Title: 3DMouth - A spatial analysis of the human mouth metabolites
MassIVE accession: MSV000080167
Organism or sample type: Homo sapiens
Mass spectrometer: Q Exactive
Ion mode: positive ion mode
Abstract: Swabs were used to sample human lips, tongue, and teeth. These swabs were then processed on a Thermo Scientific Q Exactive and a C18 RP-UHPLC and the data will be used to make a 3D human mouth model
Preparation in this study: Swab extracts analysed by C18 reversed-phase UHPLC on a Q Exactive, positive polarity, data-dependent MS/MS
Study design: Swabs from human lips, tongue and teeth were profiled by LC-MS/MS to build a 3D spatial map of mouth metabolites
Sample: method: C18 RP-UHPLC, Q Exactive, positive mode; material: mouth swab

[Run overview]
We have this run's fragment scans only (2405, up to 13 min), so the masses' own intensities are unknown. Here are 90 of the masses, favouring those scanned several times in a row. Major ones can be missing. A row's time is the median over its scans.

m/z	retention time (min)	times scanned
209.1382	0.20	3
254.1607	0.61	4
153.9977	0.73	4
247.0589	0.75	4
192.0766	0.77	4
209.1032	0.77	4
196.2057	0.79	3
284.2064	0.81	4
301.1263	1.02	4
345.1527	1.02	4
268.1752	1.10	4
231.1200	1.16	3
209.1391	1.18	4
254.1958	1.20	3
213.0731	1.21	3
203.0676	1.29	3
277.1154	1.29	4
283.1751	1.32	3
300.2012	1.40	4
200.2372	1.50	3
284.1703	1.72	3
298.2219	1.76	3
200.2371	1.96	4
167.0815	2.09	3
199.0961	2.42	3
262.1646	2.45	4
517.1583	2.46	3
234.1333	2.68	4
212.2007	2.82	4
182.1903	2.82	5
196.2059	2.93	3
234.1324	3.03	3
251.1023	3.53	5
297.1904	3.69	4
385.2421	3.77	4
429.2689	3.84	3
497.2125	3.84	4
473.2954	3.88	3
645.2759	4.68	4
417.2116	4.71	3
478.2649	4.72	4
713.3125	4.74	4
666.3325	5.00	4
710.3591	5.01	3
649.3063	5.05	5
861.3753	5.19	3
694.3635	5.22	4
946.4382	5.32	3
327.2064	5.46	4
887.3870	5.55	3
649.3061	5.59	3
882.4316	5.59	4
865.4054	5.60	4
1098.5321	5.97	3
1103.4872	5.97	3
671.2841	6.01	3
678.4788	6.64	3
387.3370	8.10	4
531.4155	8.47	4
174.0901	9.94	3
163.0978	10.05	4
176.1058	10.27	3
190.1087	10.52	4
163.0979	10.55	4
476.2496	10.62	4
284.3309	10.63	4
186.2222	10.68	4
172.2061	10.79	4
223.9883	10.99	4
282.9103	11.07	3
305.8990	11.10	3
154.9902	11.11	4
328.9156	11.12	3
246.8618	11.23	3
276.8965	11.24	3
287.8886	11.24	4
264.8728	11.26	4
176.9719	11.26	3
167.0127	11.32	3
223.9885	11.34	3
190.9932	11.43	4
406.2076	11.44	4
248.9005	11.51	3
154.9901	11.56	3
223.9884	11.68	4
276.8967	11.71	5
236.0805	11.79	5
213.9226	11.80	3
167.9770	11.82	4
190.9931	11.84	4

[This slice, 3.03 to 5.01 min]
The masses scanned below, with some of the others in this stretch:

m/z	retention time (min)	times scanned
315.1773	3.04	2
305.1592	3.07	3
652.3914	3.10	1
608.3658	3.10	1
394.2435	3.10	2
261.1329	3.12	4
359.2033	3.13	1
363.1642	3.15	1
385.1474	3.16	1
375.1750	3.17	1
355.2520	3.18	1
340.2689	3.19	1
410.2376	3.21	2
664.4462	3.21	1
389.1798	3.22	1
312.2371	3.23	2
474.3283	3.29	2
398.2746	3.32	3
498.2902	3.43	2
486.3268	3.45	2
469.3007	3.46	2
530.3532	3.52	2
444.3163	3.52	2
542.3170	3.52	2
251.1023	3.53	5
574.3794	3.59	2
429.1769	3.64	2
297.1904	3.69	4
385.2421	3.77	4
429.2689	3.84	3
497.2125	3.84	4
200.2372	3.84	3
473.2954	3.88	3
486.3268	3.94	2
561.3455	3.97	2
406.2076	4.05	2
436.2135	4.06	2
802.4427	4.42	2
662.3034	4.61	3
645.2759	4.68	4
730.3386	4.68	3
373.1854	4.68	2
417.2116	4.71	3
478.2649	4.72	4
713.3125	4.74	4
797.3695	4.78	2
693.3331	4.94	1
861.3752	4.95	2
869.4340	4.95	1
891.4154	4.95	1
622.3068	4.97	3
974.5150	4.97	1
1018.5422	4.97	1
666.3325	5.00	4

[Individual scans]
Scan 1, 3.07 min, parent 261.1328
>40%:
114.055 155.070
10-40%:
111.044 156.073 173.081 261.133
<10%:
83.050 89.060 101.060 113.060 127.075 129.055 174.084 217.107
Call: [M+H]+ of C12H20O6; best candidate, uncertain: 1,4,7,10-tetraoxacyclohexadecane-11,16-dione, O=C1CCCCC(=O)OCCOCCOCCO1.
Annotated peaks:
  m/z 261.133 C12H21O6+ precursor
  m/z 217.107 C10H17O5+ loss of C2H4O
  m/z 173.081 C8H13O4+ loss of C4H8O2
  m/z 129.055 C6H9O3+ loss of C6H12O3
  m/z 127.075 C7H11O2+ loss of C5H10O4
  m/z 111.044 C6H7O2+ loss of C6H14O4
  m/z 101.060 C5H9O2+ loss of C7H12O4
  m/z 89.060 C4H9O2+ loss of C8H12O4
  m/z 83.050 C5H7O+ loss of C7H14O5
Possible structures for C12H20O6 [M+H]+ (probability):
  1,4,7,10-tetraoxacyclohexadecane-11,16-dione, O=C1CCCCC(=O)OCCOCCOCCO1 0.54
  not listed 0.46

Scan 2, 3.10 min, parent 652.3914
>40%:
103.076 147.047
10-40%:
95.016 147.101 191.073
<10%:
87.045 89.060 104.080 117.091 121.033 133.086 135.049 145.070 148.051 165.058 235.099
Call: Best ion formula, uncertain: C28H62NO13S+.
Annotated peaks:
  m/z 165.058 C6H13O3S+
  m/z 147.101 C7H15O3+
  m/z 147.047 C6H11O2S+
  m/z 121.033 C4H9O2S+
  m/z 117.091 C6H13O2+
  m/z 103.076 C5H11O2+
  m/z 95.016 C2H7O2S+
  m/z 89.060 C4H9O2+
  m/z 87.045 C4H7O2+

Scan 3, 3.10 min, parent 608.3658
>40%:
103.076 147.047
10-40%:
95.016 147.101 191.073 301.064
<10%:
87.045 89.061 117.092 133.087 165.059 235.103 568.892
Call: Best ion formula, uncertain: C26H58NO12S+.
Annotated peaks:
  m/z 147.101 C7H15O3+
  m/z 147.047 C6H11O2S+
  m/z 103.076 C5H11O2+
  m/z 95.016 C2H7O2S+
  m/z 89.061 C4H9O2+
  m/z 87.045 C4H7O2+

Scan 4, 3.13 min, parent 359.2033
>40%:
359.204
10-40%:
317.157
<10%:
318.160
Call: Likely formula C16H32O7 ([M+Na]+, ion C16H32NaO7+). A better scan would help confirm this.
Annotated peaks:
  m/z 359.204 C16H32NaO7+ precursor
  m/z 317.157 C13H26NaO7+ loss of C3H6
Possible structures for C16H32O7 [M+Na]+ (probability):
  C=CCOCCOCCOCCOCCOCCOCCOC 0.20
  not listed 0.80

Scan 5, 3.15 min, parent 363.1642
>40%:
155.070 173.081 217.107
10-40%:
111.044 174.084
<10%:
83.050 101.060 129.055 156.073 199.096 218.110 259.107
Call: [M+H]+ of C16H26O9; best candidate, uncertain: O=C(O)CCCCC(=O)OCCOCCOC(=O)CCCCC(=O)O.
Annotated peaks:
  m/z 217.107 C10H17O5+ loss of C6H10O4
  m/z 173.081 C8H13O4+ loss of C8H14O5
  m/z 129.055 C6H9O3+
  m/z 111.044 C6H7O2+
  m/z 101.060 C5H9O2+
  m/z 83.050 C5H7O+
Possible structures for C16H26O9 [M+H]+ (probability):
  O=C(O)CCCCC(=O)OCCOCCOC(=O)CCCCC(=O)O 0.57
  not listed 0.43

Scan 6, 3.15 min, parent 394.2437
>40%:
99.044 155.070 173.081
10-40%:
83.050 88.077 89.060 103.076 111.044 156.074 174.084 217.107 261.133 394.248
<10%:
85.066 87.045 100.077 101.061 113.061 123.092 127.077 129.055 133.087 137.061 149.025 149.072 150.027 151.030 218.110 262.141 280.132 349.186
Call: Best ion formula, uncertain: C18H36NO8+. A better scan would help confirm this.
Annotated peaks:
  m/z 394.248 C18H36NO8+ precursor
  m/z 349.186 C16H29O8+ loss of C2H7N
  m/z 261.133 C12H21O6+ loss of C6H15NO2
  m/z 217.107 C10H17O5+ loss of C8H19NO3
  m/z 173.081 C8H13O4+
  m/z 149.025 C8H5O3+
  m/z 129.055 C6H9O3+
  m/z 127.077 C7H11O2+
  m/z 113.061 C6H9O2+
  m/z 111.044 C6H7O2+
  m/z 103.076 C5H11O2+
  m/z 101.061 C5H9O2+
  m/z 100.077 C5H10NO+
  m/z 99.044 C5H7O2+
  m/z 89.060 C4H9O2+
  m/z 88.077 C4H10NO+
  m/z 87.045 C4H7O2+
  m/z 83.050 C5H7O+

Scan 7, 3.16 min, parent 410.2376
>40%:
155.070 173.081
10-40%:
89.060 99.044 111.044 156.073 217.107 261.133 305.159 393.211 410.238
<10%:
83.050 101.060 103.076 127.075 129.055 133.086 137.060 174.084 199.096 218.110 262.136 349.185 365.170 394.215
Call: Likely formula C18H32O9 ([M+NH4]+, ion C18H36NO9+).
Annotated peaks:
  m/z 410.238 C18H36NO9+ precursor
  m/z 393.211 C18H33O9+ loss of NH3
  m/z 349.185 C16H29O8+ loss of C2H7NO
  m/z 305.159 C14H25O7+ loss of C4H11NO2
  m/z 261.133 C12H21O6+ loss of C6H15NO3
  m/z 217.107 C10H17O5+ loss of C8H19NO4
  m/z 199.096 C10H15O4+
  m/z 173.081 C8H13O4+
  m/z 137.060 C8H9O2+
  m/z 129.055 C6H9O3+
  m/z 111.044 C6H7O2+
  m/z 99.044 C5H7O2+
  m/z 89.060 C4H9O2+
  m/z 83.050 C5H7O+
Possible structures for C18H32O9 [M+NH4]+ (probability):
  O=C1CCCCC(=O)OCCOCCOCCOCCOCCOCCO1 (in silico) 0.12
  not listed 0.88

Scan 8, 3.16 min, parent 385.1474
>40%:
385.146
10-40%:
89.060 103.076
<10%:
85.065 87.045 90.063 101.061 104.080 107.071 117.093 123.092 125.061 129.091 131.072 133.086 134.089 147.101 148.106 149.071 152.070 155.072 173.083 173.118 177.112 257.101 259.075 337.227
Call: Appears at about the same time as scan 5, and together they fit one molecule, C16H26O9, as [M+H]+ there and [M+Na]+ here. So this ion is probably C16H26NaO9+.
Annotated peaks:
  m/z 385.146 C16H26NaO9+ precursor
  m/z 177.112 C8H17O4+
  m/z 173.118 C9H17O3+
  m/z 147.101 C7H15O3+
  m/z 131.072 C6H11O3+
  m/z 129.091 C7H13O2+
  m/z 117.093 C6H13O2+
  m/z 103.076 C5H11O2+
  m/z 101.061 C5H9O2+
  m/z 89.060 C4H9O2+
  m/z 87.045 C4H7O2+
  m/z 85.065 C5H9O+

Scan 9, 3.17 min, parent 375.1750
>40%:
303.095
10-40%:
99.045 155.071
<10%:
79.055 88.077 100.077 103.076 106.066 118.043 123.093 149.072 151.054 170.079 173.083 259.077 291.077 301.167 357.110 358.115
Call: Elutes with scan 4, and together they fit one molecule, C16H32O7, as [M+Na]+ there and [M+K]+ here. Going by this scan only: Best ion formula, uncertain: C20H24N4NaO2+. Another ion of the same compound would help confirm this.

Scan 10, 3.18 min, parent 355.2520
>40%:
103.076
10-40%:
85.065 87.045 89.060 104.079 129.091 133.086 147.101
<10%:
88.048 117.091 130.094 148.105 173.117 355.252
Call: Best ion formula, uncertain: C16H36NO7+. The selected precursor is its M+1 isotope peak.

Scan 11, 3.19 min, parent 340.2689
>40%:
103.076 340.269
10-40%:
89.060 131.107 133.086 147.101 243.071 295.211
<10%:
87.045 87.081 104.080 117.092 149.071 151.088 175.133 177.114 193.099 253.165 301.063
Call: Likely formula C16H34O6 ([M+NH4]+, ion C16H38NO6+).
Annotated peaks:
  m/z 340.269 C16H38NO6+ precursor
  m/z 295.211 C14H31O6+ loss of C2H7N
  m/z 253.165 C11H25O6+ loss of C5H13N
  m/z 177.114 C8H17O4+
  m/z 175.133 C9H19O3+
  m/z 147.101 C7H15O3+
  m/z 131.107 C7H15O2+
  m/z 103.076 C5H11O2+
  m/z 89.060 C4H9O2+
  m/z 87.081 C5H11O+
  m/z 87.045 C4H7O2+
Possible structures for C16H34O6 [M+NH4]+ (probability):
  CCCCCOCCOCCOCCOCCOCCOC 0.13
  CC(C)OCCOCCOCCOCCOCCOC(C)C 0.05
  CCC(C)COCCOCCOCCOCCOCCOC 0.04
  not listed 0.78

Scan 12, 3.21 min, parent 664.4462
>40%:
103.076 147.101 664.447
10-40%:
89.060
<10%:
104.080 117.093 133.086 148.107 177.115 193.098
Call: Best ion formula, uncertain: C30H66NO14+. A better scan would help confirm this.
Annotated peaks:
  m/z 664.447 C30H66NO14+ precursor
  m/z 147.101 C7H15O3+
  m/z 117.093 C6H13O2+
  m/z 103.076 C5H11O2+
  m/z 89.060 C4H9O2+

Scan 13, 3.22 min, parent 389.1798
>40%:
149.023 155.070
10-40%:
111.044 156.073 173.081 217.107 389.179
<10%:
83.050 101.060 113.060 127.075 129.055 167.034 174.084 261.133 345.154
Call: [M+H]+ of C18H28O9; best candidate, uncertain: 1,4,7,14,17-pentaoxacyclotricosane-8,13,18,23-tetrone, O=C1CCCCC(=O)OCCOC(=O)CCCCC(=O)OCCOCCO1.
Annotated peaks:
  m/z 389.179 C18H29O9+ precursor
  m/z 345.154 C16H25O8+ loss of C2H4O
  m/z 261.133 C12H21O6+ loss of C6H8O3
  m/z 217.107 C10H17O5+ loss of C8H12O4
  m/z 173.081 C8H13O4+
  m/z 167.034 C8H7O4+
  m/z 149.023 C8H5O3+
  m/z 129.055 C6H9O3+
  m/z 127.075 C7H11O2+
  m/z 111.044 C6H7O2+
  m/z 83.050 C5H7O+
Possible structures for C18H28O9 [M+H]+ (probability):
  1,4,7,14,17-pentaoxacyclotricosane-8,13,18,23-tetrone, O=C1CCCCC(=O)OCCOC(=O)CCCCC(=O)OCCOCCO1 0.65
  not listed 0.35

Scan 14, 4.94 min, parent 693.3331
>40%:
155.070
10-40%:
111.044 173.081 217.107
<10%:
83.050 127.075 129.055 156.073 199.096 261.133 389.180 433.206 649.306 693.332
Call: Likely formula C32H52O16 ([M+H]+, ion C32H53O16+).
Annotated peaks:
  m/z 693.332 C32H53O16+ precursor
  m/z 649.306 C30H49O15+ loss of C2H4O
  m/z 261.133 C12H21O6+
  m/z 217.107 C10H17O5+
  m/z 173.081 C8H13O4+
  m/z 127.075 C7H11O2+
  m/z 111.044 C6H7O2+
  m/z 83.050 C5H7O+

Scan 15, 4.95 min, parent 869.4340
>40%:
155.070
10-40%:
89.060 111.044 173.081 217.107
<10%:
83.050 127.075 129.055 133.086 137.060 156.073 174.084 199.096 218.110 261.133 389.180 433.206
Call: Best ion formula, uncertain: C40H69O20+. Another ion of the same compound would help confirm this.
Annotated peaks:
  m/z 261.133 C12H21O6+
  m/z 217.107 C10H17O5+
  m/z 199.096 C10H15O4+
  m/z 173.081 C8H13O4+
  m/z 137.060 C8H9O2+
  m/z 129.055 C6H9O3+
  m/z 127.075 C7H11O2+
  m/z 111.044 C6H7O2+
  m/z 89.060 C4H9O2+
  m/z 83.050 C5H7O+

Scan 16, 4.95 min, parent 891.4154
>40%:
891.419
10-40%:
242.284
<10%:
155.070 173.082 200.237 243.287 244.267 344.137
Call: Best ion formula, uncertain: C40H68NaO20+. Another ion of the same compound would help confirm this.

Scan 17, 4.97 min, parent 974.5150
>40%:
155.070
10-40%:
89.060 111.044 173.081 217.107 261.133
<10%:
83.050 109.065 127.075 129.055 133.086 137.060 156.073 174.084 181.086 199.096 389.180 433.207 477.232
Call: Best ion formula, uncertain: C44H80NO22+.
Annotated peaks:
  m/z 261.133 C12H21O6+
  m/z 217.107 C10H17O5+
  m/z 199.096 C10H15O4+
  m/z 173.081 C8H13O4+
  m/z 137.060 C8H9O2+
  m/z 129.055 C6H9O3+
  m/z 127.075 C7H11O2+
  m/z 111.044 C6H7O2+
  m/z 89.060 C4H9O2+
  m/z 83.050 C5H7O+

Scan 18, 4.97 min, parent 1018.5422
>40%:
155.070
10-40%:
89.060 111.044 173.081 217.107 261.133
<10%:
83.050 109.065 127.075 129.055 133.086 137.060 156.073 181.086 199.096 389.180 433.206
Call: Best ion formula, uncertain: C46H84NO23+.
Annotated peaks:
  m/z 261.133 C12H21O6+
  m/z 217.107 C10H17O5+
  m/z 199.096 C10H15O4+
  m/z 181.086 C10H13O3+
  m/z 173.081 C8H13O4+
  m/z 137.060 C8H9O2+
  m/z 129.055 C6H9O3+
  m/z 127.075 C7H11O2+
  m/z 111.044 C6H7O2+
  m/z 89.060 C4H9O2+
  m/z 83.050 C5H7O+

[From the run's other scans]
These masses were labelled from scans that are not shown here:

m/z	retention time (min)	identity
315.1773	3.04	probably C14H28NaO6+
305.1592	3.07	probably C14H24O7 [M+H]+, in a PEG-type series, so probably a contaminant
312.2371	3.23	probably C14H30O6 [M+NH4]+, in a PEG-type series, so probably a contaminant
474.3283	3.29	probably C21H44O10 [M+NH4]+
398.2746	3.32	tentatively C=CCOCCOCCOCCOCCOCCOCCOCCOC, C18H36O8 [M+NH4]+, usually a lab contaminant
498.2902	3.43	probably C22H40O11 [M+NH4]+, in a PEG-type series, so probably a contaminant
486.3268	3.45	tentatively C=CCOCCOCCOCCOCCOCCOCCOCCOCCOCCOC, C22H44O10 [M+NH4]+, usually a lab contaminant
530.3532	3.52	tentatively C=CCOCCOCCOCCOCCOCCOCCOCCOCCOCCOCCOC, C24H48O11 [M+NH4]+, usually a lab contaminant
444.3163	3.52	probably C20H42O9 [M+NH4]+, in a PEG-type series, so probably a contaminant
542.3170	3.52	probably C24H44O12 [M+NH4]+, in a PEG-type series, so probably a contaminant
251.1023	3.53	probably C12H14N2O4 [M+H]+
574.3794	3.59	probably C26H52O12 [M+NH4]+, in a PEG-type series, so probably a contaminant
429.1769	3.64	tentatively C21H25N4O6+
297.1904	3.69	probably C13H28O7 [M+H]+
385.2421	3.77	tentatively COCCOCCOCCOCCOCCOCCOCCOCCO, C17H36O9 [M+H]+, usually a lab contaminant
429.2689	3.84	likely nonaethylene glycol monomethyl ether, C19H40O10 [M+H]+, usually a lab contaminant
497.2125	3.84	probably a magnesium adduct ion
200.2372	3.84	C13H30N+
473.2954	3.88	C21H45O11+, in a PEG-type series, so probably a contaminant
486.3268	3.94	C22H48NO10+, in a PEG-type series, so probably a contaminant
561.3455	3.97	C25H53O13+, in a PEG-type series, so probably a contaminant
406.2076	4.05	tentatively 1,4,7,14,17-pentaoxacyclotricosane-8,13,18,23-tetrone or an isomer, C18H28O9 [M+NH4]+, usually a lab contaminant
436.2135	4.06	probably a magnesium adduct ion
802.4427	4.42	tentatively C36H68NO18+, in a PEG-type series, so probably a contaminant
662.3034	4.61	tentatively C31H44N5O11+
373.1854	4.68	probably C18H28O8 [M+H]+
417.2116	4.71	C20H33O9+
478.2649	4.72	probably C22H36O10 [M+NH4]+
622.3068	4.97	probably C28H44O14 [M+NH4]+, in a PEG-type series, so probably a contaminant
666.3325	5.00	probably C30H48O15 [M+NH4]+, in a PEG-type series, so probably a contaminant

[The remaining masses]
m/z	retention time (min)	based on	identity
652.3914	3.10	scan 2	tentatively C28H62NO13S+, in a PEG-type series, so probably a contaminant
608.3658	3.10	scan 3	tentatively C26H58NO12S+, in a PEG-type series, so probably a contaminant
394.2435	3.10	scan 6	tentatively C18H36NO8+, in a PEG-type series, so probably a contaminant
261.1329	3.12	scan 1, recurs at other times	tentatively 1,4,7,10-tetraoxacyclohexadecane-11,16-dione, C12H20O6 [M+H]+, usually a lab contaminant (perhaps background, or a peak's tail)
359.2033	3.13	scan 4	probably C16H32O7 [M+Na]+
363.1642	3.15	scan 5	tentatively O=C(O)CCCCC(=O)OCCOCCOC(=O)CCCCC(=O)O, C16H26O9 [M+H]+, usually a lab contaminant
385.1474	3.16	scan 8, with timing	probably [M+Na]+ of the molecule that gives 363.1642 (tentatively O=C(O)CCCCC(=O)OCCOCCOC(=O)CCCCC(=O)O), usually a lab contaminant
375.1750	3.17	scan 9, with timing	tentatively C20H24N4NaO2+, though it may just be [M+K]+ of the molecule that gives 359.2033 (C16H32O7)
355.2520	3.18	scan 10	perhaps an isotope peak of C16H36NO7+
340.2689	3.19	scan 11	probably C16H34O6 [M+NH4]+
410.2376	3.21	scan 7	probably C18H32O9 [M+NH4]+, in a PEG-type series, so probably a contaminant
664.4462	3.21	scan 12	tentatively C30H66NO14+
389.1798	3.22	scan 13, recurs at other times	tentatively 1,4,7,14,17-pentaoxacyclotricosane-8,13,18,23-tetrone, C18H28O9 [M+H]+, usually a lab contaminant (perhaps background, or a peak's tail)
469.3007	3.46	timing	probably [M+H]+ of the molecule that gives 486.3268 (tentatively C=CCOCCOCCOCCOCCOCCOCCOCCOCCOCCOC), usually a lab contaminant
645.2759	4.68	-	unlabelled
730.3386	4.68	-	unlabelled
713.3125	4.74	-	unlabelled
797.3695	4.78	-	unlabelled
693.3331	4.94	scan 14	probably C32H52O16 [M+H]+
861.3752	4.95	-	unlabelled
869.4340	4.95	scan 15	tentatively C40H69O20+
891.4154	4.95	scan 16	tentatively C40H68NaO20+
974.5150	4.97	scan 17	tentatively C44H80NO22+, in a PEG-type series, so probably a contaminant
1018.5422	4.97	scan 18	tentatively C46H84NO23+, in a PEG-type series, so probably a contaminant

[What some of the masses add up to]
- At 3.15 min, 2 masses probably come from one molecule, tentatively O=C(O)CCCCC(=O)OCCOCCOC(=O)CCCCC(=O)O (C16H26O9), usually a lab contaminant: 363.1642 [M+H]+ and 385.1474 [M+Na]+.
- At 3.45 min, 2 masses probably come from one molecule, tentatively C=CCOCCOCCOCCOCCOCCOCCOCCOCCOCCOC (C22H44O10), usually a lab contaminant: 486.3268 [M+NH4]+ and 469.3007 [M+H]+.